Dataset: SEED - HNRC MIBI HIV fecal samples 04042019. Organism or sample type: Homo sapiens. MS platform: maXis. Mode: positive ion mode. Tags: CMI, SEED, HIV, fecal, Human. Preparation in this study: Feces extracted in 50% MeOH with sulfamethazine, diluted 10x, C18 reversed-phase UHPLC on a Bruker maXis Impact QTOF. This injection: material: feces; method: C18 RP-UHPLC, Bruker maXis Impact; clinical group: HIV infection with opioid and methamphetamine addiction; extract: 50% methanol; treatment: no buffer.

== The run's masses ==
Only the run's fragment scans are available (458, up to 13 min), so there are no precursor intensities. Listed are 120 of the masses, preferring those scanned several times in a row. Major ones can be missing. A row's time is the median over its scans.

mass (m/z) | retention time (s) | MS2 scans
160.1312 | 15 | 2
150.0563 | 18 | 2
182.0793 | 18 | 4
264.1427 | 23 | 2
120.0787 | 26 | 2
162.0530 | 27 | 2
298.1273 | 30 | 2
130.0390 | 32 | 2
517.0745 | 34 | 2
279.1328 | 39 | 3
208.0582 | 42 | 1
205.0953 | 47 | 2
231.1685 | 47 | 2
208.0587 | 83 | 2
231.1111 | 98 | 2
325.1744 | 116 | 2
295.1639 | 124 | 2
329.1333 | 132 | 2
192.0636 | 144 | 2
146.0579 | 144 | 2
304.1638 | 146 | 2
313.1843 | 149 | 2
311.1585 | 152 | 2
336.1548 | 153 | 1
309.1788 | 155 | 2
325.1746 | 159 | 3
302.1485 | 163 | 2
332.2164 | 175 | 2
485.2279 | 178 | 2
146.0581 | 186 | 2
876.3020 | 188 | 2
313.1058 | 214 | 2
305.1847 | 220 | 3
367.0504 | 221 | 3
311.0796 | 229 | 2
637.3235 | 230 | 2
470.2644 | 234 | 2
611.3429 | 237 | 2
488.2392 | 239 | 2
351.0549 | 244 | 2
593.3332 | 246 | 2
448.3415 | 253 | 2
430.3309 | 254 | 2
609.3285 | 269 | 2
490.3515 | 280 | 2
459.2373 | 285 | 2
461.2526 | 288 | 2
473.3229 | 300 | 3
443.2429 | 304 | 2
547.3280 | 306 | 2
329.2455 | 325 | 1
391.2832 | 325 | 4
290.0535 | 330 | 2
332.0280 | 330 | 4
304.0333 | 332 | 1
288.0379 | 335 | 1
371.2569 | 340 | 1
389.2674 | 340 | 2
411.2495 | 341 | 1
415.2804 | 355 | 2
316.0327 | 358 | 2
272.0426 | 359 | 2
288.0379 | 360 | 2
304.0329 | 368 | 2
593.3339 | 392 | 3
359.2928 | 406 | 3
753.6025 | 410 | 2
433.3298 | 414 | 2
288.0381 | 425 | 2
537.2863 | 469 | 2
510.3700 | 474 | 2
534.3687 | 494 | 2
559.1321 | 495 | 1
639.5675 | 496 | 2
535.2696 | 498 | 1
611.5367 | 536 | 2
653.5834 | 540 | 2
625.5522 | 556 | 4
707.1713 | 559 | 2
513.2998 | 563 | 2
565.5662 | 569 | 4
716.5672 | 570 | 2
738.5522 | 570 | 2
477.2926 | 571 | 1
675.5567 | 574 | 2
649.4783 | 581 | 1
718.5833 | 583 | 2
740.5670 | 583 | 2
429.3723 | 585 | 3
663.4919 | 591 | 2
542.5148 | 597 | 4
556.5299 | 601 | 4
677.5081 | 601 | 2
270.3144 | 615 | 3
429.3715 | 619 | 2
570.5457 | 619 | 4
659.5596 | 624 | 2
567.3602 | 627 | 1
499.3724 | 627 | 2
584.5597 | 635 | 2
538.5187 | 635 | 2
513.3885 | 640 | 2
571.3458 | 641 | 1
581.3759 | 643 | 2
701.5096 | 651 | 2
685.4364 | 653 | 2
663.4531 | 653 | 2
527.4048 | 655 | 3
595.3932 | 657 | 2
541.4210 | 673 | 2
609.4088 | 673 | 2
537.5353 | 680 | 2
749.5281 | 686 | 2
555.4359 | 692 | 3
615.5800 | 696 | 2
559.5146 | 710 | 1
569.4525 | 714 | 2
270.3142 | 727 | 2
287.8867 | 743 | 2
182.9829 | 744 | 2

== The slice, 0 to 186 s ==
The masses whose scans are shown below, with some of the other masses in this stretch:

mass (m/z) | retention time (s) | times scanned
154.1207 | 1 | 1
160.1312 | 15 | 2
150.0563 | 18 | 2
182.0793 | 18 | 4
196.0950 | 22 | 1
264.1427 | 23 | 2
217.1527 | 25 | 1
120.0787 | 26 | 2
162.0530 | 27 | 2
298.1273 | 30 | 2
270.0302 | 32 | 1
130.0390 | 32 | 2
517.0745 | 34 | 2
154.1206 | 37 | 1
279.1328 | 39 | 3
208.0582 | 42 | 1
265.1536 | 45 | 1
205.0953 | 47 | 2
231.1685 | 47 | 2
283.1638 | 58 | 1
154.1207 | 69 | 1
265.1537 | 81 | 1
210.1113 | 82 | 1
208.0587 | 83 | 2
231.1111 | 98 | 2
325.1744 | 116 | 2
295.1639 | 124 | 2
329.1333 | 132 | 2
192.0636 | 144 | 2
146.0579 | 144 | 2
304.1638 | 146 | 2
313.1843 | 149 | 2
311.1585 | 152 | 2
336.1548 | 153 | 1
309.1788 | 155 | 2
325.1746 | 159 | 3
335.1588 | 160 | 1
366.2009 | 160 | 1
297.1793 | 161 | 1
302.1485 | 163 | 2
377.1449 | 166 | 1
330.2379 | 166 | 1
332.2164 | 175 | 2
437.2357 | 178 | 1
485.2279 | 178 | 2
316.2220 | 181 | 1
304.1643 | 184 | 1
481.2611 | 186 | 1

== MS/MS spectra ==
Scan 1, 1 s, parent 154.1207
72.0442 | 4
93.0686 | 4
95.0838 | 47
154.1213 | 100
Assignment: Composition C9H16NO+; not identified further. This scan alone may not settle the call. (p = 0.94).
Peaks:
m/z 72.0442 C3H6NO+ loss of C6H10
m/z 93.0686 C7H9+ loss of C2H7NO
m/z 95.0838 C7H11+ loss of C2H5NO
m/z 154.1213 precursor

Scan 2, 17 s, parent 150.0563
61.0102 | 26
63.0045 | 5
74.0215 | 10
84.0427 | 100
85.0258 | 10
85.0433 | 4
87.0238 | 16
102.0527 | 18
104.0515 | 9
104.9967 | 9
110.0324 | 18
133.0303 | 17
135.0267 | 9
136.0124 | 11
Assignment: Tentative formulas, best first: C5H12NO2S+ 0.58. Top candidate: [M+H]+ of C5H11NO2S. Assuming C5H12NO2S+: peaks explained: 133.0303 C5H9O2S+, 104.0515 C4H10NS+, 102.0527 C4H8NO2+, 87.0238 C4H7S+, 85.0258 C4H5O2+, 84.0427 C4H6NO+, 74.0215 C2H4NO2+, 61.0102 C2H5S+. Mass differences fit CH4S to 102.0527.

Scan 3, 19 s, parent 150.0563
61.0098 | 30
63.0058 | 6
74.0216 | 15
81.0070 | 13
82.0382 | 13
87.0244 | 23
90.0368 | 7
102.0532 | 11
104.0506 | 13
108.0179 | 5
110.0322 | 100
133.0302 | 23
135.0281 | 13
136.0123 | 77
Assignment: Composition C5H12NO2S+; not identified further. This scan alone may not settle the call. Some main peaks are unassigned, so the spectrum may be mixed.

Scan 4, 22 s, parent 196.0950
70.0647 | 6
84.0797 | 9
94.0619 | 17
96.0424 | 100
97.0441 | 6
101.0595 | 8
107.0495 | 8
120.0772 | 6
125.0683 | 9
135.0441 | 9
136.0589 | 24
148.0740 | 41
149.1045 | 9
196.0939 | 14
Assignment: Composition C10H14NO3+; not identified further. (p = 1.00).
Peaks:
m/z 70.0647 C4H8N+
m/z 84.0797 C5H10N+
m/z 96.0424 C5H6NO+
m/z 101.0595 C5H9O2+ loss of C5H5NO
m/z 107.0495 C7H7O+ loss of C3H7NO2
m/z 135.0441 C8H7O2+ loss of C2H7NO
m/z 148.0740 C9H10NO+ loss of CH4O2
m/z 196.0939 precursor

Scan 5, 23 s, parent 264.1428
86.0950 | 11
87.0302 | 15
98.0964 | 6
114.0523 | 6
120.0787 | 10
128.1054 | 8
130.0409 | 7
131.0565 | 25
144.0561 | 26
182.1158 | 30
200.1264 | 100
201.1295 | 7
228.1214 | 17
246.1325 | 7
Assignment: Ion C11H22NO6+, likely [M+H]+ of C11H21NO6; structure open. This scan alone may not settle the call. (p = 0.92).
Chance of each structure for C11H21NO6 [M+H]+:
CC(C)CC(NCC(=O)C(O)C(O)CO)C(=O)O 0.17
CC(C)CC(NCC1(O)OCC(O)C1O)C(=O)O (in silico) 0.15
something else 0.68
Peaks:
m/z 86.0950 C5H12N+
m/z 98.0964 C6H12N+
m/z 114.0523 C5H8NO2+
m/z 120.0787 C8H10N+
m/z 128.1054 C7H14NO+
m/z 182.1158 C10H16NO2+
m/z 200.1264 C10H18NO3+ loss of CH2O2 + H2O
m/z 228.1214 C11H18NO4+ loss of 2 H2O
m/z 246.1325 C11H20NO5+ loss of H2O

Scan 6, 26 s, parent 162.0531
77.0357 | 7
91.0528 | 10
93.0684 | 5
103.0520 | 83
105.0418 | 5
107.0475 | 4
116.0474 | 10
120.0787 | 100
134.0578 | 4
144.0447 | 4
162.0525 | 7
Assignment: Ion C9H8NO2+, likely [M+H]+ of C9H7NO2; structure open. Some main peaks are unassigned, so the spectrum may be mixed.

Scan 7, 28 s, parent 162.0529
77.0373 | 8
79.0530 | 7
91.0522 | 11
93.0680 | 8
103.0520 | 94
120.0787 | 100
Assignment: Composition C9H8NO2+; not identified further. (p = 1.00).
Peaks:
m/z 77.0373 C6H5+ loss of C3H3NO2
m/z 79.0530 C6H7+ loss of C3HNO2
m/z 91.0522 C7H7+ loss of C2HNO2
m/z 103.0520 C8H7+ loss of CHNO2

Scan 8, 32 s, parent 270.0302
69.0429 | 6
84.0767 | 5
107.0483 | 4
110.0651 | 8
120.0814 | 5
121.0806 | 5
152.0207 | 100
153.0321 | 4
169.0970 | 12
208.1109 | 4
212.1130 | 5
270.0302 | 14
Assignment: Likely Emtricitabine, Nc1nc(=O)n(C2CSC(CO)O2)cc1F (C8H10FN3O3S, [M+Na]+). (p = 0.83). Class: Nucleoside and nucleotide analogues.
Chance of each structure for C8H10FN3O3S [M+Na]+:
Emtricitabine, Nc1nc(=O)n(C2CSC(CO)O2)cc1F 0.83
something else 0.17

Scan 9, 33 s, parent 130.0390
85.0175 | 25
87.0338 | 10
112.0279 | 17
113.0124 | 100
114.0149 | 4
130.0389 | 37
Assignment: Tentative formulas, best first: C7H4N3+ 0.14. Mass differences fit NH3 to 113.0124, H2O to 112.0279, CH3NO to 85.0175.

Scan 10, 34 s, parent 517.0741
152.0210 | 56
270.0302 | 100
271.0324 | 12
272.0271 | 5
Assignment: Appears at about the same time as scan 8, and the two masses fit one molecule, C8H10FN3O3S, as [M+Na]+ there and [2M+Na]+ here. The ion is then C16H20F2N6NaO6S2+.

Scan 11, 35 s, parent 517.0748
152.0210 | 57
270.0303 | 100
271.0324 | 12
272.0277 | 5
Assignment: Elutes with scan 8, and the two masses fit one molecule, C8H10FN3O3S, as [M+Na]+ there and [2M+Na]+ here. The ion is then C16H20F2N6NaO6S2+.

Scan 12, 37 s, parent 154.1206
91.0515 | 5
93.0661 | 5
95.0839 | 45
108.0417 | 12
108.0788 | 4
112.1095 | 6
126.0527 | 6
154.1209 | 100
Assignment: [M+H]+ of C9H15NO; best candidate, uncertain: Gabapentin-lactam, O=C1CC2(CCCCC2)CN1. This scan alone may not settle the call. (p = 0.61).
Chance of each structure for C9H15NO [M+H]+:
Gabapentin-lactam, O=C1CC2(CCCCC2)CN1 0.61
6-methyl-1,3,3a,4,5,6,7,7a-octahydroindol-2-one, CC1CCC2CC(=O)NC2C1 0.03
something else 0.36
Peaks:
m/z 95.0839 C7H11+ loss of C2H5NO
m/z 108.0788 C7H10N+ loss of C2H6O
m/z 112.1095 C7H14N+ loss of C2H2O
m/z 154.1209 precursor

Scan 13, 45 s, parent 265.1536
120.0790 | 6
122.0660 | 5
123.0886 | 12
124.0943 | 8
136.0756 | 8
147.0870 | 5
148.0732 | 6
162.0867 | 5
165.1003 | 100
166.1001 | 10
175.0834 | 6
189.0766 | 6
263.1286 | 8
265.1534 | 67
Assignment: Tentative formulas, best first: C14H21N2O3+ 0.61. Top candidate: [M+H]+ of C14H20N2O3. Assuming C14H21N2O3+: fragment formulas: 175.0834 C10H11N2O+, 165.1003 C9H13N2O+, 148.0732 C9H10NO+, 136.0756 C8H10NO+, 120.0790 C8H10N+.

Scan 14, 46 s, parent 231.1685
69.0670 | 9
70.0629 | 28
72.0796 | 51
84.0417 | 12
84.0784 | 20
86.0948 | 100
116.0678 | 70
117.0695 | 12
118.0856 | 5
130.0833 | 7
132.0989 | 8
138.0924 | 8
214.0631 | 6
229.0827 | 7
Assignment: [M+H]+ of C11H22N2O3; a weak lead is H-Ile-Val-OH, CCC(C)C(N)C(=O)NC(C(=O)O)C(C)C or something close to it. (p = 0.58). Class: Carboxylic acids and derivatives.
Chance of each structure for C11H22N2O3 [M+H]+:
H-Ile-Val-OH, CCC(C)C(N)C(=O)NC(C(=O)O)C(C)C 0.11
Leucylvaline, CC(C)CC(N)C(=O)NC(C(=O)O)C(C)C 0.09
something else 0.80
Peaks:
m/z 70.0629 C4H8N+
m/z 72.0796 C4H10N+
m/z 84.0784 C5H10N+
m/z 86.0948 C5H12N+
m/z 116.0678 C5H10NO2+
m/z 118.0856 C5H12NO2+
m/z 130.0833 C6H12NO2+
m/z 132.0989 C6H14NO2+ loss of C5H9NO

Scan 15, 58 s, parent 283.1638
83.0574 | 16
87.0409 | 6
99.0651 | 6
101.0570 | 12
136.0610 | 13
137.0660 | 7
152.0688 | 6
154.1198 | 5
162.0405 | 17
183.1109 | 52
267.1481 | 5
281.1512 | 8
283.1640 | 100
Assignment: Tentative formulas, best first: C14H23N2O4+ 0.22.

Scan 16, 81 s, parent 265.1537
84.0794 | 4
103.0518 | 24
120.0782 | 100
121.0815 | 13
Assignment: Likely Phenylalanylvaline, CC(C)C(NC(=O)C(N)Cc1ccccc1)C(=O)O or a close isomer (C14H20N2O3, [M+H]+). (p = 0.77). Class: Carboxylic acids and derivatives.
Peaks:
m/z 84.0794 C5H10N+
m/z 103.0518 C8H7+
m/z 120.0782 C8H10N+

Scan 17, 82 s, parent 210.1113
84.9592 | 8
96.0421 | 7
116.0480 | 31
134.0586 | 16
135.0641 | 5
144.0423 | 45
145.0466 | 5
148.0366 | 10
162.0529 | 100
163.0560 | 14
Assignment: Composition C11H16NO3+; not identified further. (p = 0.99).
Peaks:
m/z 96.0421 C5H6NO+
m/z 116.0480 C8H6N+
m/z 134.0586 C8H8NO+ loss of C3H8O2
m/z 144.0423 C9H6NO+
m/z 148.0366 C8H6NO2+
m/z 162.0529 C9H8NO2+

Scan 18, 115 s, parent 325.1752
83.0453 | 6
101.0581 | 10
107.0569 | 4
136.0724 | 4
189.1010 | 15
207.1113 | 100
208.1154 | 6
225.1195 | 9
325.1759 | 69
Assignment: Tentative formulas, best first: C16H25N2O5+ 0.58. Top candidate: [M+H]+ of C16H24N2O5. Assuming C16H25N2O5+: peaks explained: 225.1195 C11H17N2O3+, 207.1113 C11H15N2O2+, 189.1010 C11H13N2O+, 101.0581 C5H9O2+.

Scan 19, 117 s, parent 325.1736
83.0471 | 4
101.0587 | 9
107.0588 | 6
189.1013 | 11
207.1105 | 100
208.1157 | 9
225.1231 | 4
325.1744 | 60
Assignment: Tentative composition C16H25N2O5+. This scan alone may not settle the call. (p = 0.80).
Peaks:
m/z 83.0471 C5H7O+
m/z 101.0587 C5H9O2+
m/z 107.0588 C6H7N2+
m/z 189.1013 C11H13N2O+
m/z 207.1105 C11H15N2O2+
m/z 225.1231 C11H17N2O3+
m/z 325.1744 precursor

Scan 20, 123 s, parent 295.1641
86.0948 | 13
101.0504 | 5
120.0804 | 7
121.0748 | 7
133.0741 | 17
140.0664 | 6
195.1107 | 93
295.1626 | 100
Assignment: Tentative composition C15H23N2O4+. (p = 0.61).
Peaks:
m/z 86.0948 C5H12N+
m/z 120.0804 C8H10N+
m/z 121.0748 C7H9N2+
m/z 133.0741 C8H9N2+
m/z 195.1107 C10H15N2O2+
m/z 295.1626 precursor

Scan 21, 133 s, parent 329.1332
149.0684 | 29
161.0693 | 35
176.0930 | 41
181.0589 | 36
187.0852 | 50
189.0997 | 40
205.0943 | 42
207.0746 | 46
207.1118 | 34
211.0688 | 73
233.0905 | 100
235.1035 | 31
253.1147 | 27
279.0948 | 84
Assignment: Ion C14H21N2O7+, likely [M+H]+ of C14H20N2O7; structure open. (p = 0.92).
Chance of each structure for C14H20N2O7 [M+H]+:
CC=C(NC1=C(OC)C(=NCC(=O)O)CC(O)(CO)C1)C(=O)O 0.21
COC1=C(NC(C(=O)O)C(C)O)C=C(CO)CC1=NCC(=O)O (in silico) 0.07
something else 0.72
Peaks:
m/z 149.0684 C8H9N2O+
m/z 161.0693 C9H9N2O+
m/z 181.0589 C8H9N2O3+
m/z 187.0852 C11H11N2O+
m/z 189.0997 C11H13N2O+
m/z 205.0943 C11H13N2O2+
m/z 207.0746 C10H11N2O3+
m/z 207.1118 C11H15N2O2+
m/z 211.0688 C9H11N2O4+
m/z 233.0905 C12H13N2O3+
m/z 235.1035 C12H15N2O3+ loss of C2H6O4
m/z 253.1147 C12H17N2O4+ loss of C2H4O3
m/z 279.0948 C13H15N2O5+

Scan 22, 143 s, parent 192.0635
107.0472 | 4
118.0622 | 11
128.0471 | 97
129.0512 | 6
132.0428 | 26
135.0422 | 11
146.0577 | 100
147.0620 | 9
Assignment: Likely (2-oxo-2,3-dihydro-1H-indol-3-yl)acetic acid, O=C(O)CC1C(O)=Nc2ccccc21 (C10H9NO3, [M+H]+). (p = 0.88). Class: Indoles and derivatives.
Chance of each structure for C10H9NO3 [M+H]+:
(2-oxo-2,3-dihydro-1H-indol-3-yl)acetic acid, O=C(O)CC1C(O)=Nc2ccccc21 0.88
something else 0.12
Peaks:
m/z 107.0472 C7H7O+ loss of C3H3NO2
m/z 118.0622 C8H8N+ loss of C2H2O3
m/z 128.0471 C9H6N+ loss of CH2O2 + H2O
m/z 132.0428 C8H6NO+ (*C1C(O)=Nc2ccccc21)
m/z 135.0422 C8H7O2+ loss of C2H3NO
m/z 146.0577 C9H8NO+ loss of CH2O2

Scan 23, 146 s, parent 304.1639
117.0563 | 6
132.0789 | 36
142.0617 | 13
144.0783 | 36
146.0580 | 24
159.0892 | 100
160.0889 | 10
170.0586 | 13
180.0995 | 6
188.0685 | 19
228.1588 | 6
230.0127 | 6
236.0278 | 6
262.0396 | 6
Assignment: Likely tryptophylvaline, CC(C)C(NC(=O)C(N)Cc1c[nH]c2ccccc12)C(=O)O or a close isomer (C16H21N3O3, [M+H]+). (p = 0.70). Class: Carboxylic acids and derivatives.
Peaks:
m/z 132.0789 C9H10N+
m/z 144.0783 C10H10N+
m/z 146.0580 C9H8NO+
m/z 159.0892 C10H11N2+
m/z 170.0586 C11H8NO+
m/z 180.0995 C10H14NO2+
m/z 188.0685 C11H10NO2+

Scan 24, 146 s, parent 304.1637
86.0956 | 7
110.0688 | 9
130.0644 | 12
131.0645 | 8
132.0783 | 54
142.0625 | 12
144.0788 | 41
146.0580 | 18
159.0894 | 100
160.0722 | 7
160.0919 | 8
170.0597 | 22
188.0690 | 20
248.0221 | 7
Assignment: Likely tryptophylvaline, CC(C)C(NC(=O)C(N)Cc1c[nH]c2ccccc12)C(=O)O or a close isomer (C16H21N3O3, [M+H]+). (p = 0.70). Class: Carboxylic acids and derivatives.
Peaks:
m/z 86.0956 C5H12N+
m/z 110.0688 C5H8N3+
m/z 130.0644 C9H8N+
m/z 132.0783 C9H10N+
m/z 142.0625 C10H8N+
m/z 144.0788 C10H10N+
m/z 146.0580 C9H8NO+
m/z 159.0894 C10H11N2+
m/z 170.0597 C11H8NO+
m/z 188.0690 C11H10NO2+

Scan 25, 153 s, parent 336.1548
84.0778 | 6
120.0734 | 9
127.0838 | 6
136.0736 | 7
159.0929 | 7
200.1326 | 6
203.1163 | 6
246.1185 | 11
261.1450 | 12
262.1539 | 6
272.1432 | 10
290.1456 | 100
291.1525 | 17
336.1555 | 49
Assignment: Tentative composition C19H23NNaO3+. Another ion of the same compound would help confirm this. (p = 0.66).
Peaks:
m/z 136.0736 C8H10NO+
m/z 262.1539 C17H21NNa+ loss of C2H2O3
m/z 290.1456 C18H21NNaO+ loss of CH2O2
m/z 336.1555 precursor

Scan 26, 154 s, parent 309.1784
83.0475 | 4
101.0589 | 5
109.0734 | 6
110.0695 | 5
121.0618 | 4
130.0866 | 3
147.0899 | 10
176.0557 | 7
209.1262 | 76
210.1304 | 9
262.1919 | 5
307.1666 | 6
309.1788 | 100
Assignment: Tentative composition C16H25N2O4+. (p = 0.64).
Peaks:
m/z 83.0475 C5H7O+
m/z 101.0589 C5H9O2+
m/z 109.0734 C6H9N2+
m/z 121.0618 C8H9O+
m/z 147.0899 C9H11N2+
m/z 209.1262 C11H17N2O2+
m/z 309.1788 precursor

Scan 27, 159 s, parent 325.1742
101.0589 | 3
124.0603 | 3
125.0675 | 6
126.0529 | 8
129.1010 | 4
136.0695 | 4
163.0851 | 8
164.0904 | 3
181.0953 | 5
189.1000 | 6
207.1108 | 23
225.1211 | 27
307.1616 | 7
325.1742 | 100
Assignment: Tentative composition C16H25N2O5+. This scan alone may not settle the call. (p = 0.70).
Peaks:
m/z 101.0589 C5H9O2+
m/z 124.0603 C3H10NO4+
m/z 126.0529 C6H8NO2+
m/z 129.1010 C6H13N2O+
m/z 163.0851 C9H11N2O+
m/z 181.0953 C9H13N2O2+
m/z 189.1000 C11H13N2O+
m/z 207.1108 C11H15N2O2+
m/z 225.1211 C11H17N2O3+
m/z 307.1616 C16H23N2O4+ loss of H2O
m/z 325.1742 precursor

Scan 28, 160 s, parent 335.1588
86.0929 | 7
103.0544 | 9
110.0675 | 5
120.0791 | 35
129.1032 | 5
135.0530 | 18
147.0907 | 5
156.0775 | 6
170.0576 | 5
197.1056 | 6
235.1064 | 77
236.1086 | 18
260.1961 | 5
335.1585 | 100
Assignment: Ion C17H23N2O5+, likely [M+H]+ of C17H22N2O5; structure open. This scan alone may not settle the call. (p = 0.79).
Peaks:
m/z 103.0544 C8H7+
m/z 120.0791 C8H10N+
m/z 135.0530 C7H7N2O+
m/z 147.0907 C9H11N2+
m/z 156.0775 C11H10N+
m/z 170.0576 C11H8NO+
m/z 197.1056 C13H13N2+
m/z 235.1064 C12H15N2O3+
m/z 335.1585 precursor

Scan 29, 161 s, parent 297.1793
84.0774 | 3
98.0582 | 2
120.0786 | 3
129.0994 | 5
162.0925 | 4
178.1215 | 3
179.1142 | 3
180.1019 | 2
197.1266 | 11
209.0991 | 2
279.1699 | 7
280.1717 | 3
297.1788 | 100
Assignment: Tentative composition C15H25N2O4+. (p = 0.66).
Peaks:
m/z 98.0582 C5H8NO+
m/z 120.0786 C8H10N+
m/z 129.0994 C6H13N2O+
m/z 178.1215 C11H16NO+
m/z 179.1142 C10H15N2O+
m/z 197.1266 C10H17N2O2+
m/z 279.1699 C15H23N2O3+ loss of H2O
m/z 297.1788 precursor

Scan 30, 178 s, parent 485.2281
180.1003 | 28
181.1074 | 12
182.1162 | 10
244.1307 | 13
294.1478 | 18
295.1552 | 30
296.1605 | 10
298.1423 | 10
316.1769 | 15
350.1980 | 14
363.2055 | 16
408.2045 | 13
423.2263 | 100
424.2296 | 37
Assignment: Tentative formulas, best first: C26H33N2O7+ 0.47; C23H37N2O7S+ 0.10.

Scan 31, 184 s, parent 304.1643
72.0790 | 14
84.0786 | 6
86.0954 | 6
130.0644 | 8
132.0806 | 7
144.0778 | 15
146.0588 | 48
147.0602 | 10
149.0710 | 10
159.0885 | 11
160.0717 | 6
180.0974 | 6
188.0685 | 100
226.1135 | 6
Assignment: Ion C16H22N3O3+, likely [M+H]+ of C16H21N3O3; structure open. (p = 0.95). Class: Carboxylic acids and derivatives.
Peaks:
m/z 72.0790 C4H10N+
m/z 84.0786 C5H10N+
m/z 86.0954 C5H12N+
m/z 130.0644 C9H8N+
m/z 132.0806 C9H10N+
m/z 144.0778 C10H10N+
m/z 146.0588 C9H8NO+
m/z 159.0885 C10H11N2+
m/z 188.0685 C11H10NO2+

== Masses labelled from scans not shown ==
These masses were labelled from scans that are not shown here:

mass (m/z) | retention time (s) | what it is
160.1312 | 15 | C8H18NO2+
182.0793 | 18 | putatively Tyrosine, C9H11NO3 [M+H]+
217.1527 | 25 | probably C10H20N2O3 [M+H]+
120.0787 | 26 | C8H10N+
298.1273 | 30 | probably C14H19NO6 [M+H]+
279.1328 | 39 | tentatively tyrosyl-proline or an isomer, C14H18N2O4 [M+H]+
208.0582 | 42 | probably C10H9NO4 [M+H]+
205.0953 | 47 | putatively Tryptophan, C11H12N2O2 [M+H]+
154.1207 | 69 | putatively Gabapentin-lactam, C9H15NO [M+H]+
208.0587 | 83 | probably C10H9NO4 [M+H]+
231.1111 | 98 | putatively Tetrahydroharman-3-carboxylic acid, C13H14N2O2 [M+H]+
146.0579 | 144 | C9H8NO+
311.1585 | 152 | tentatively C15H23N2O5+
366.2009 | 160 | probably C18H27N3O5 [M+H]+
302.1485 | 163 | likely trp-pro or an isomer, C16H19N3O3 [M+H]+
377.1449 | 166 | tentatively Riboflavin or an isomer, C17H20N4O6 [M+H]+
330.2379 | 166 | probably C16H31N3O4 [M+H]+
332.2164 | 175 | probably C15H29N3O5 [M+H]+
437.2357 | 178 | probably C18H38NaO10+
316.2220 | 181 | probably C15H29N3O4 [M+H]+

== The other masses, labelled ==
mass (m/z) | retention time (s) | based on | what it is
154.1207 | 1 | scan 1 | probably C9H16NO+
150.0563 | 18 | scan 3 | probably C5H12NO2S+ (the spectrum may be mixed)
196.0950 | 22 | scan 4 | C10H14NO3+
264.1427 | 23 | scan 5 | probably C11H21NO6 [M+H]+
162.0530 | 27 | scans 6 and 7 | probably C9H7NO2 [M+H]+ (the spectrum may be mixed)
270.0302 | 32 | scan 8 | likely Emtricitabine, C8H10FN3O3S [M+Na]+
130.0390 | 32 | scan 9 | unlabelled
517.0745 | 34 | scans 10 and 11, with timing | probably [2M+Na]+ of the molecule that gives 270.0302 (likely Emtricitabine)
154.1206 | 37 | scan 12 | tentatively Gabapentin-lactam, C9H15NO [M+H]+
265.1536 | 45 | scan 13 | unlabelled
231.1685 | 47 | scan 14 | tentatively H-Ile-Val-OH or an isomer, C11H22N2O3 [M+H]+
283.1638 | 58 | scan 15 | unlabelled
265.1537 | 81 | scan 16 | likely Phenylalanylvaline or an isomer, C14H20N2O3 [M+H]+
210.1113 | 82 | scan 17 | C11H16NO3+
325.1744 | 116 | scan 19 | tentatively C16H25N2O5+
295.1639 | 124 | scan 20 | tentatively C15H23N2O4+
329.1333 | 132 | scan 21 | probably C14H20N2O7 [M+H]+
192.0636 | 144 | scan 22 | likely (2-oxo-2,3-dihydro-1H-indol-3-yl)acetic acid, C10H9NO3 [M+H]+
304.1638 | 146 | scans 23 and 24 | likely tryptophylvaline or an isomer, C16H21N3O3 [M+H]+
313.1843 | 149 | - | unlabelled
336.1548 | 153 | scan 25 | tentatively C19H23NNaO3+
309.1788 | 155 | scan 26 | tentatively C16H25N2O4+
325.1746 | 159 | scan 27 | tentatively C16H25N2O5+
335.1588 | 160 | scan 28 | probably C17H22N2O5 [M+H]+
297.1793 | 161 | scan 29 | tentatively C15H25N2O4+
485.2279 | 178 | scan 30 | unlabelled
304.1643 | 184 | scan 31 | probably C16H21N3O3 [M+H]+
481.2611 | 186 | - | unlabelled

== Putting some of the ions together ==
- At 32 s, 2 masses probably come from one molecule, likely Emtricitabine (C8H10FN3O3S): 270.0302 [M+Na]+ and 517.0745 [2M+Na]+.